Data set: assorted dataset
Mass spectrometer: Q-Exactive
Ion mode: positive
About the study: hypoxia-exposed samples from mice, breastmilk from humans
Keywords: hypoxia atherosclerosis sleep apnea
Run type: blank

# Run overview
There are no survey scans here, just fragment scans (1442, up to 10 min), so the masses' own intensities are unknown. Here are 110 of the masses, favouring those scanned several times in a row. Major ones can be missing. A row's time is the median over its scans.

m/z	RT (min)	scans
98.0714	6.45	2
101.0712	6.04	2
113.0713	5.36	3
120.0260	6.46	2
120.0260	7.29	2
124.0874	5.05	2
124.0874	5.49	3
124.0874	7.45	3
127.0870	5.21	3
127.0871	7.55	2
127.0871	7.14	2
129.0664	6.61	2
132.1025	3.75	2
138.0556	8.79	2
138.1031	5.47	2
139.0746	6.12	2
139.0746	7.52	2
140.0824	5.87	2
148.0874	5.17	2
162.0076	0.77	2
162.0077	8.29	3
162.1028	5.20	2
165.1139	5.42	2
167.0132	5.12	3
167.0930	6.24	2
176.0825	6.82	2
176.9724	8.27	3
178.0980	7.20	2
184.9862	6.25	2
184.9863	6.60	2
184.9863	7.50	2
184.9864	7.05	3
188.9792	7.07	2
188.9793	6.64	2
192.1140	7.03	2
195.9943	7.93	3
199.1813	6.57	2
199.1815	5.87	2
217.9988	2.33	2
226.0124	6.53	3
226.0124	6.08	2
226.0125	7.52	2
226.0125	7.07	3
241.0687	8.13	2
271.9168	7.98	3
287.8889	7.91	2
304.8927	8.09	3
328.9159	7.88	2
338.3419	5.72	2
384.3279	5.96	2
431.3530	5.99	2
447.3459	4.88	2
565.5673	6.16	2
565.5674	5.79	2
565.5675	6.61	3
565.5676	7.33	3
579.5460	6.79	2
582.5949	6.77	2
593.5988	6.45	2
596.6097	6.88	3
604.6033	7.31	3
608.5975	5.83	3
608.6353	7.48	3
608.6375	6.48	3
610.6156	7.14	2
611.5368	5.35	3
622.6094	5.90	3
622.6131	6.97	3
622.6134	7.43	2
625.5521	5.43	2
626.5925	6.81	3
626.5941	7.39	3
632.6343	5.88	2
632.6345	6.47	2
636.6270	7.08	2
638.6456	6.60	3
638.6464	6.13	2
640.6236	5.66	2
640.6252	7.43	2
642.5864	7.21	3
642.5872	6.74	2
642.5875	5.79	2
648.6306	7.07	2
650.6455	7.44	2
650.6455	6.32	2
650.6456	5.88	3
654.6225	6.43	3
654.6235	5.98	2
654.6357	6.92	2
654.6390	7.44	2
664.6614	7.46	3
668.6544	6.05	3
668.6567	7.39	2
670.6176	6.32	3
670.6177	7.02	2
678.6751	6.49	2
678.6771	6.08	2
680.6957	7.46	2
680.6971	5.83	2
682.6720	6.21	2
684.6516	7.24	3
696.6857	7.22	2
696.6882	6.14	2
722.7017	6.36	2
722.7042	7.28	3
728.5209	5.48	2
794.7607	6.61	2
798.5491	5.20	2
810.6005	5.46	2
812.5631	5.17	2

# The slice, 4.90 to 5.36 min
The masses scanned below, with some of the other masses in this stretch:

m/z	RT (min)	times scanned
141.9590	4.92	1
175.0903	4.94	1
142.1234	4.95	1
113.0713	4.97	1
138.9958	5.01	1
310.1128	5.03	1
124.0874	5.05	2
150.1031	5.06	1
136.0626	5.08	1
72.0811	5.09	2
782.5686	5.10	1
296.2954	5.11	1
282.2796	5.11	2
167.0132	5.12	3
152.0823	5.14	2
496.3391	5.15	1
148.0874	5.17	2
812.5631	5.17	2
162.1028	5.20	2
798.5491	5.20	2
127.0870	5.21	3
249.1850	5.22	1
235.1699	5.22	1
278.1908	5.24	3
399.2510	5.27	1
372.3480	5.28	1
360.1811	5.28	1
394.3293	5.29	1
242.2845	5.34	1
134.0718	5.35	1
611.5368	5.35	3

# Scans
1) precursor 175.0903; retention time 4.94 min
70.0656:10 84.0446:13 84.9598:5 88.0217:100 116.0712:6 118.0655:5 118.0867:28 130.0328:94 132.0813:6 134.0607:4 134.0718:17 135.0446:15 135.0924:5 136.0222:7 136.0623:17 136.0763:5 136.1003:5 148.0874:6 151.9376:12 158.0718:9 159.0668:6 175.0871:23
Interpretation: Mass differences fit C2H7N to 130.0328. Small ions: 84.0446 C4H6NO+, 70.0656 C4H8N+.

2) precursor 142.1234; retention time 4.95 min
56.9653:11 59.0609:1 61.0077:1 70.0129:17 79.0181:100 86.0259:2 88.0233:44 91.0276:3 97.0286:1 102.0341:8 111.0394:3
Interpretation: Not annotated.

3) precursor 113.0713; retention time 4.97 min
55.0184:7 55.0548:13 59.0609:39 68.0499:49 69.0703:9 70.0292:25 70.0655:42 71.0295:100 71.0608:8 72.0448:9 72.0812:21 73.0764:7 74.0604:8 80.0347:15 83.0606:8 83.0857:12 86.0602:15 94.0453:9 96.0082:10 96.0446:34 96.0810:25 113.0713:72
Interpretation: Mass differences fit NH3 to 96.0446, HCN to 86.0602, HNCO to 70.0655, CH3NO to 68.0499. Fragment formulas: 96.0446 C5H6NO+, 70.0655 C4H8N+, 68.0499 C4H6N+, 59.0609 C2H7N2+. Best ion formula, uncertain: C5H9N2O+.

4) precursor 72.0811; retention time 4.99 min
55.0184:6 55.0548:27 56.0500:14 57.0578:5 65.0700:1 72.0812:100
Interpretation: Mass differences fit NH3 to 55.0548. Assigned ions: 56.0500 C3H6N+, 55.0548 C4H7+. Ion C4H10N+, likely [M+H]+ of C4H9N; structure open.
Structure candidates for C4H9N [M+H]+, most likely first:
Pyrrolidine, C1CCNC1 (26%)
3-Buten-1-amine, C=CCCN (8%)
cyclopropyl(methanidyl)azanium, [CH2-][NH2+]C1CC1 (3%)
none of these (63%)

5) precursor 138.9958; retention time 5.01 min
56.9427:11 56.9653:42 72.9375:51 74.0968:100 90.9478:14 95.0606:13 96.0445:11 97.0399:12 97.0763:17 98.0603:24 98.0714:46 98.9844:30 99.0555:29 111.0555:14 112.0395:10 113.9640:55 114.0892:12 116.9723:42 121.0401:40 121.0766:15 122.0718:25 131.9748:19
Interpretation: Unknown.

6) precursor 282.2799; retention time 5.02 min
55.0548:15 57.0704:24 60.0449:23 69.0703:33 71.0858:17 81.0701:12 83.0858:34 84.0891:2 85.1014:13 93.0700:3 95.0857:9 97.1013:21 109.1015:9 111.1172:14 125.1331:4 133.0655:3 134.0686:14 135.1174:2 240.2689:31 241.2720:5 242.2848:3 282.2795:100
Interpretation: Fragment formulas: 240.2689 C16H34N+, 83.0858 C6H11+, 69.0703 C5H9+, 57.0704 C4H9+. The ion is C18H36NO+.

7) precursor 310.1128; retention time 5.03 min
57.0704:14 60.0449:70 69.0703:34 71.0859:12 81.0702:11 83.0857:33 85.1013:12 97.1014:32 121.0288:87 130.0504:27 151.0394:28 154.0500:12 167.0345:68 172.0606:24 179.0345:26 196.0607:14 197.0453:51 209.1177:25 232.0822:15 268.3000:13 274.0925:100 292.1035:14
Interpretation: Mass differences fit H2O to 292.1035, 2 H2O to 274.0925, C6H12O6 to 130.0504. [M+H]+ of C11H19NO9; a weak lead is N-acetylneuraminate, CC(=O)NC1C(O)CC(O)(C(=O)O)OC1C(O)C(O)CO or something close to it. Likely class: Organooxygen compounds.
Structure candidates for C11H19NO9 [M+H]+, most likely first:
N-acetylneuraminate, CC(=O)NC1C(O)CC(O)(C(=O)O)OC1C(O)C(O)CO (39%)
Aceneuramic acid, CC(=O)NC(C(O)CC(=O)C(=O)O)C(O)C(O)C(O)CO (21%)
CC(=O)NC1C(O)CC(O)(C(=O)O)OC(CO)C(O)C1O (6%)
CC(=O)NC(C(O)C(O)CO)C1OC(O)(C(=O)O)CC1O (5%)
CC(=O)NC1C(O)CC(O)(C(=O)O)OC(C(O)CO)C1O (5%)
none of these (24%)

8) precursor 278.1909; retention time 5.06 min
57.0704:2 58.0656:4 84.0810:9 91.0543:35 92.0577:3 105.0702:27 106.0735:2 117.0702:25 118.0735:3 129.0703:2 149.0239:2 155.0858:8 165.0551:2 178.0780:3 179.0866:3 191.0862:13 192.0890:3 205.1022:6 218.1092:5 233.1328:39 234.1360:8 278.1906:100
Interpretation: Fragments: 233.1328 C18H17+, 105.0702 C8H9+, 91.0543 C7H7+. Level 2: Amitriptyline | C20H23N | [M+H]+ | CN(C)CCC=C1c2ccccc2CCc2ccccc21 Isomers are not excluded. (Benzenoids / Dibenzocycloheptenes)

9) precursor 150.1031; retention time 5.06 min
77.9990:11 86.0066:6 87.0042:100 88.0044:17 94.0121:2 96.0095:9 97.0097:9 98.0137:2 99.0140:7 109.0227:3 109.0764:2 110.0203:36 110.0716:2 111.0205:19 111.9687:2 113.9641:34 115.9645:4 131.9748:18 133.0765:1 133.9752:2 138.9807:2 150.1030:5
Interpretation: Best ion formula, uncertain: C8H12N3+. This spectrum alone may not be enough to confirm it. Much of the strong signal is not assigned to this ion.

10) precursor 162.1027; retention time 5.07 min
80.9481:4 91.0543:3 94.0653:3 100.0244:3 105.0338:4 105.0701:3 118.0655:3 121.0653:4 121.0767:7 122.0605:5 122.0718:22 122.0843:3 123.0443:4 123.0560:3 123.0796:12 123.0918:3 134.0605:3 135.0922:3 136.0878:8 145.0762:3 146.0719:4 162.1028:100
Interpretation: Assigned ions: 146.0719 C8H8N3+, 136.0878 C7H10N3+, 122.0718 C6H8N3+, 121.0767 C7H9N2+. The ion is C9H12N3+.

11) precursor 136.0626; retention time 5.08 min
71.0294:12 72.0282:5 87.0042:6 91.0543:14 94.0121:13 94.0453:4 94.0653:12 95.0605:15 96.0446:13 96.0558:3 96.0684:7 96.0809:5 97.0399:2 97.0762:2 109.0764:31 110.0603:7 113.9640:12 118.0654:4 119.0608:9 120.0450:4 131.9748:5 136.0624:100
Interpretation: Best ion formula, uncertain: C5H6N5+.

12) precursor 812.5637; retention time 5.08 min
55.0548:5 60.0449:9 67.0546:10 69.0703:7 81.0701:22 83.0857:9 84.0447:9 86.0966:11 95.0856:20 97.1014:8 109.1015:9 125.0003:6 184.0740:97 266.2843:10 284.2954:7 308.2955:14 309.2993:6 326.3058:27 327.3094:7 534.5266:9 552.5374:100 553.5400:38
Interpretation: Peaks explained: 552.5374 C35H70NO3+, 184.0740 C5H15NO4P+. Ion C41H83NO12P+, likely [M+H]+ of C41H82NO12P; structure open. Likely class: Sphingolipids.

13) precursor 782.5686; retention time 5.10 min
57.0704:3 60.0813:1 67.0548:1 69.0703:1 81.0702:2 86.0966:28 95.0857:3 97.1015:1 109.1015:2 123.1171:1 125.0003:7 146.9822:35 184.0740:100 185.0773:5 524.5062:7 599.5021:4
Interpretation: Fragments: 524.5062 C33H66NO3+, 146.9822 C2H5NaO4P+, 86.0966 C5H12N+. The ion is C42H82NNaO8P+. Likely class: Glycerophospholipids.

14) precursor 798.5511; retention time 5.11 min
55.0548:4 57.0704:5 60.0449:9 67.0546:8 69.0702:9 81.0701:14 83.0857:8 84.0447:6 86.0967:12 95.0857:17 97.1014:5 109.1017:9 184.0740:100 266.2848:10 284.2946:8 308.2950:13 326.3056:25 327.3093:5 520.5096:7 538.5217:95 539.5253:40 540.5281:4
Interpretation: Fragment formulas: 538.5217 C34H68NO3+, 184.0740 C5H15NO4P+. Ion C40H81NO12P+, likely [M+H]+ of C40H80NO12P; structure open. Likely class: Sphingolipids.

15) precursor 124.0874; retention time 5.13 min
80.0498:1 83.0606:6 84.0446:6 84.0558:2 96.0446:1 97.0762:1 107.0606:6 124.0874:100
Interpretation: Assigned ions: 107.0606 C6H7N2+, 83.0606 C4H7N2+. The ion is C6H10N3+. Likely class: Diazines.

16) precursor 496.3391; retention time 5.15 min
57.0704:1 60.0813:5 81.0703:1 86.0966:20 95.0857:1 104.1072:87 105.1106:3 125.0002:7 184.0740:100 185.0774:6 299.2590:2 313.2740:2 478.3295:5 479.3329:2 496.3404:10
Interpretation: Fragments: 184.0740 C5H15NO4P+, 125.0002 C2H6O4P+, 104.1072 C5H14NO+, 86.0966 C5H12N+. LPC 16:0, C24H50NO7P, [M+H]+; lysophosphatidylcholine by its class-specific fragments.

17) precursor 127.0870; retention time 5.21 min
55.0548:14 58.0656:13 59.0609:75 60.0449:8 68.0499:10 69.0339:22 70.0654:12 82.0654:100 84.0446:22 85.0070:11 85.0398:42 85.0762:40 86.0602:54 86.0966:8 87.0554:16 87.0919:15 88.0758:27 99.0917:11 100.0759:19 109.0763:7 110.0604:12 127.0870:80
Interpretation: Assigned ions: 86.0602 C4H8NO+, 82.0654 C5H8N+, 59.0609 C2H7N2+. The ion is C6H11N2O+.

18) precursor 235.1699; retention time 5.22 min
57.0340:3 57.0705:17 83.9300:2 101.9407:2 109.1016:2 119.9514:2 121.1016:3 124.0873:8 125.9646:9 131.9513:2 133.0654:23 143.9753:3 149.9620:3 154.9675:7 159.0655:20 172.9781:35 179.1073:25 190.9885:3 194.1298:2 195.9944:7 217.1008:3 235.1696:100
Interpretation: Mass differences fit C4H8 to 179.1073. Fragment formulas: 179.1073 C11H15O2+, 133.0654 C9H9O+. Ion C15H23O2+, likely [M+H]+ of C15H22O2; structure open.

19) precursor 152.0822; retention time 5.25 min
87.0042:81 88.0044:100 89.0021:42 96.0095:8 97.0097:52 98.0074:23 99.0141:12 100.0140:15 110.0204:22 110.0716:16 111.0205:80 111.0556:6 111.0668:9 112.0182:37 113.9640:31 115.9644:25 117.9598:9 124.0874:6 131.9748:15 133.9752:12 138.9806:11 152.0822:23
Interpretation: Mass differences fit C2H2O to 110.0716. Best ion formula, uncertain: C7H10N3O+. This spectrum alone may not be enough to confirm it. Much of the strong signal is not assigned to this ion.

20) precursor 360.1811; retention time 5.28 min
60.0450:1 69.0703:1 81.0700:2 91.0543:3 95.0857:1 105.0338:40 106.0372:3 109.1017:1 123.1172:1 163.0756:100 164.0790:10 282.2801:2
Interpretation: Assigned ions: 163.0756 C10H11O2+, 105.0338 C7H5O+. [M+NH4]+ of C20H22O5; best candidate, uncertain: Di(propylene glycol) dibenzoate, CC(COCC(C)OC(=O)c1ccccc1)OC(=O)c1ccccc1. Likely class: Benzene and substituted derivatives.
Structure candidates for C20H22O5 [M+NH4]+, most likely first:
Di(propylene glycol) dibenzoate, CC(COCC(C)OC(=O)c1ccccc1)OC(=O)c1ccccc1 (63%)
2-(2-benzoyloxypropoxy)propyl benzoate, CC(COC(=O)c1ccccc1)OCC(C)OC(=O)c1ccccc1 (14%)
2-(1-benzoyloxypropan-2-yloxy)propyl benzoate, CC(COC(=O)c1ccccc1)OC(C)COC(=O)c1ccccc1 (6%)
3-(3-benzoyloxypropoxy)propyl benzoate, O=C(OCCCOCCCOC(=O)c1ccccc1)c1ccccc1 (4%)
none of these (13%)

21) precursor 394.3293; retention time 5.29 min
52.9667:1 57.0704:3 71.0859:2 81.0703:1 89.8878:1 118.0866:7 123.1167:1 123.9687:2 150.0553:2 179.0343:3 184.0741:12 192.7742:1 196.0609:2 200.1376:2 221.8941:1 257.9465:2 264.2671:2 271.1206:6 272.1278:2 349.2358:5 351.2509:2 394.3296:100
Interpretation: Small ions: 123.1167 C9H15+, 118.0866 C5H12NO2+, 81.0703 C6H9+, 71.0859 C5H11+, 57.0704 C4H9+.

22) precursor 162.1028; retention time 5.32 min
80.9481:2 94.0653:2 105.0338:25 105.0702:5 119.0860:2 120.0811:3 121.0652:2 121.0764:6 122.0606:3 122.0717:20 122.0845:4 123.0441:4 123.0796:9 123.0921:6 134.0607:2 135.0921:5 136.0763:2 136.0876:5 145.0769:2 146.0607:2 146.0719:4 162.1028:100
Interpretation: Mass differences fit HCN to 135.0921. The ion is C9H12N3+. A better scan would help confirm this.

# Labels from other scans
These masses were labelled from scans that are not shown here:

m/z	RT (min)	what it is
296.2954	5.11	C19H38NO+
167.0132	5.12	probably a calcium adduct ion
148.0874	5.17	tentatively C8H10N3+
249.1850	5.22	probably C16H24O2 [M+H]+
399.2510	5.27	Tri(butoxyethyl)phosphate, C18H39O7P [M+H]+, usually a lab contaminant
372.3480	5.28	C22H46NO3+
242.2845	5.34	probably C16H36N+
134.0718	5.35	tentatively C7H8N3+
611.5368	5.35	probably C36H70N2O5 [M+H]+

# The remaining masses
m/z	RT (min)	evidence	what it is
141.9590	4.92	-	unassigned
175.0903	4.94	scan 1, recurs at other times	unassigned (perhaps background, or a peak's tail)
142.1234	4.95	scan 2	unassigned
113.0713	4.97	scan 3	tentatively C5H9N2O+
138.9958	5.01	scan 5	unassigned
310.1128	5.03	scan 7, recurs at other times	tentatively N-acetylneuraminate or an isomer, C11H19NO9 [M+H]+ (perhaps background, or a peak's tail)
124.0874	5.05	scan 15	C6H10N3+
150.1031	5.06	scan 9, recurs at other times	tentatively C8H12N3+ (the spectrum may be mixed) (perhaps background, or a peak's tail)
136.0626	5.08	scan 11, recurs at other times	tentatively C5H6N5+ (perhaps background, or a peak's tail)
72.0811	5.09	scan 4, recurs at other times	probably C4H9N [M+H]+ (perhaps background, or a peak's tail)
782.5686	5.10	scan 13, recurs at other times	C42H82NNaO8P+ (perhaps background, or a peak's tail)
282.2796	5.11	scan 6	C18H36NO+
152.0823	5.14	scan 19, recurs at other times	tentatively C7H10N3O+ (the spectrum may be mixed) (perhaps background, or a peak's tail)
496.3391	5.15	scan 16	LPC 16:0, C24H50NO7P [M+H]+
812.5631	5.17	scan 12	probably C41H82NO12P [M+H]+
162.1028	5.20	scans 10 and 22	C9H12N3+
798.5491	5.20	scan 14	probably C40H80NO12P [M+H]+
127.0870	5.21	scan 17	C6H11N2O+
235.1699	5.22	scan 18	probably C15H22O2 [M+H]+
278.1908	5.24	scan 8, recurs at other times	putatively Amitriptyline, C20H23N [M+H]+ (perhaps background, or a peak's tail)
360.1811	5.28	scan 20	tentatively Di(propylene glycol) dibenzoate, C20H22O5 [M+NH4]+, usually a lab contaminant
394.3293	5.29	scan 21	unassigned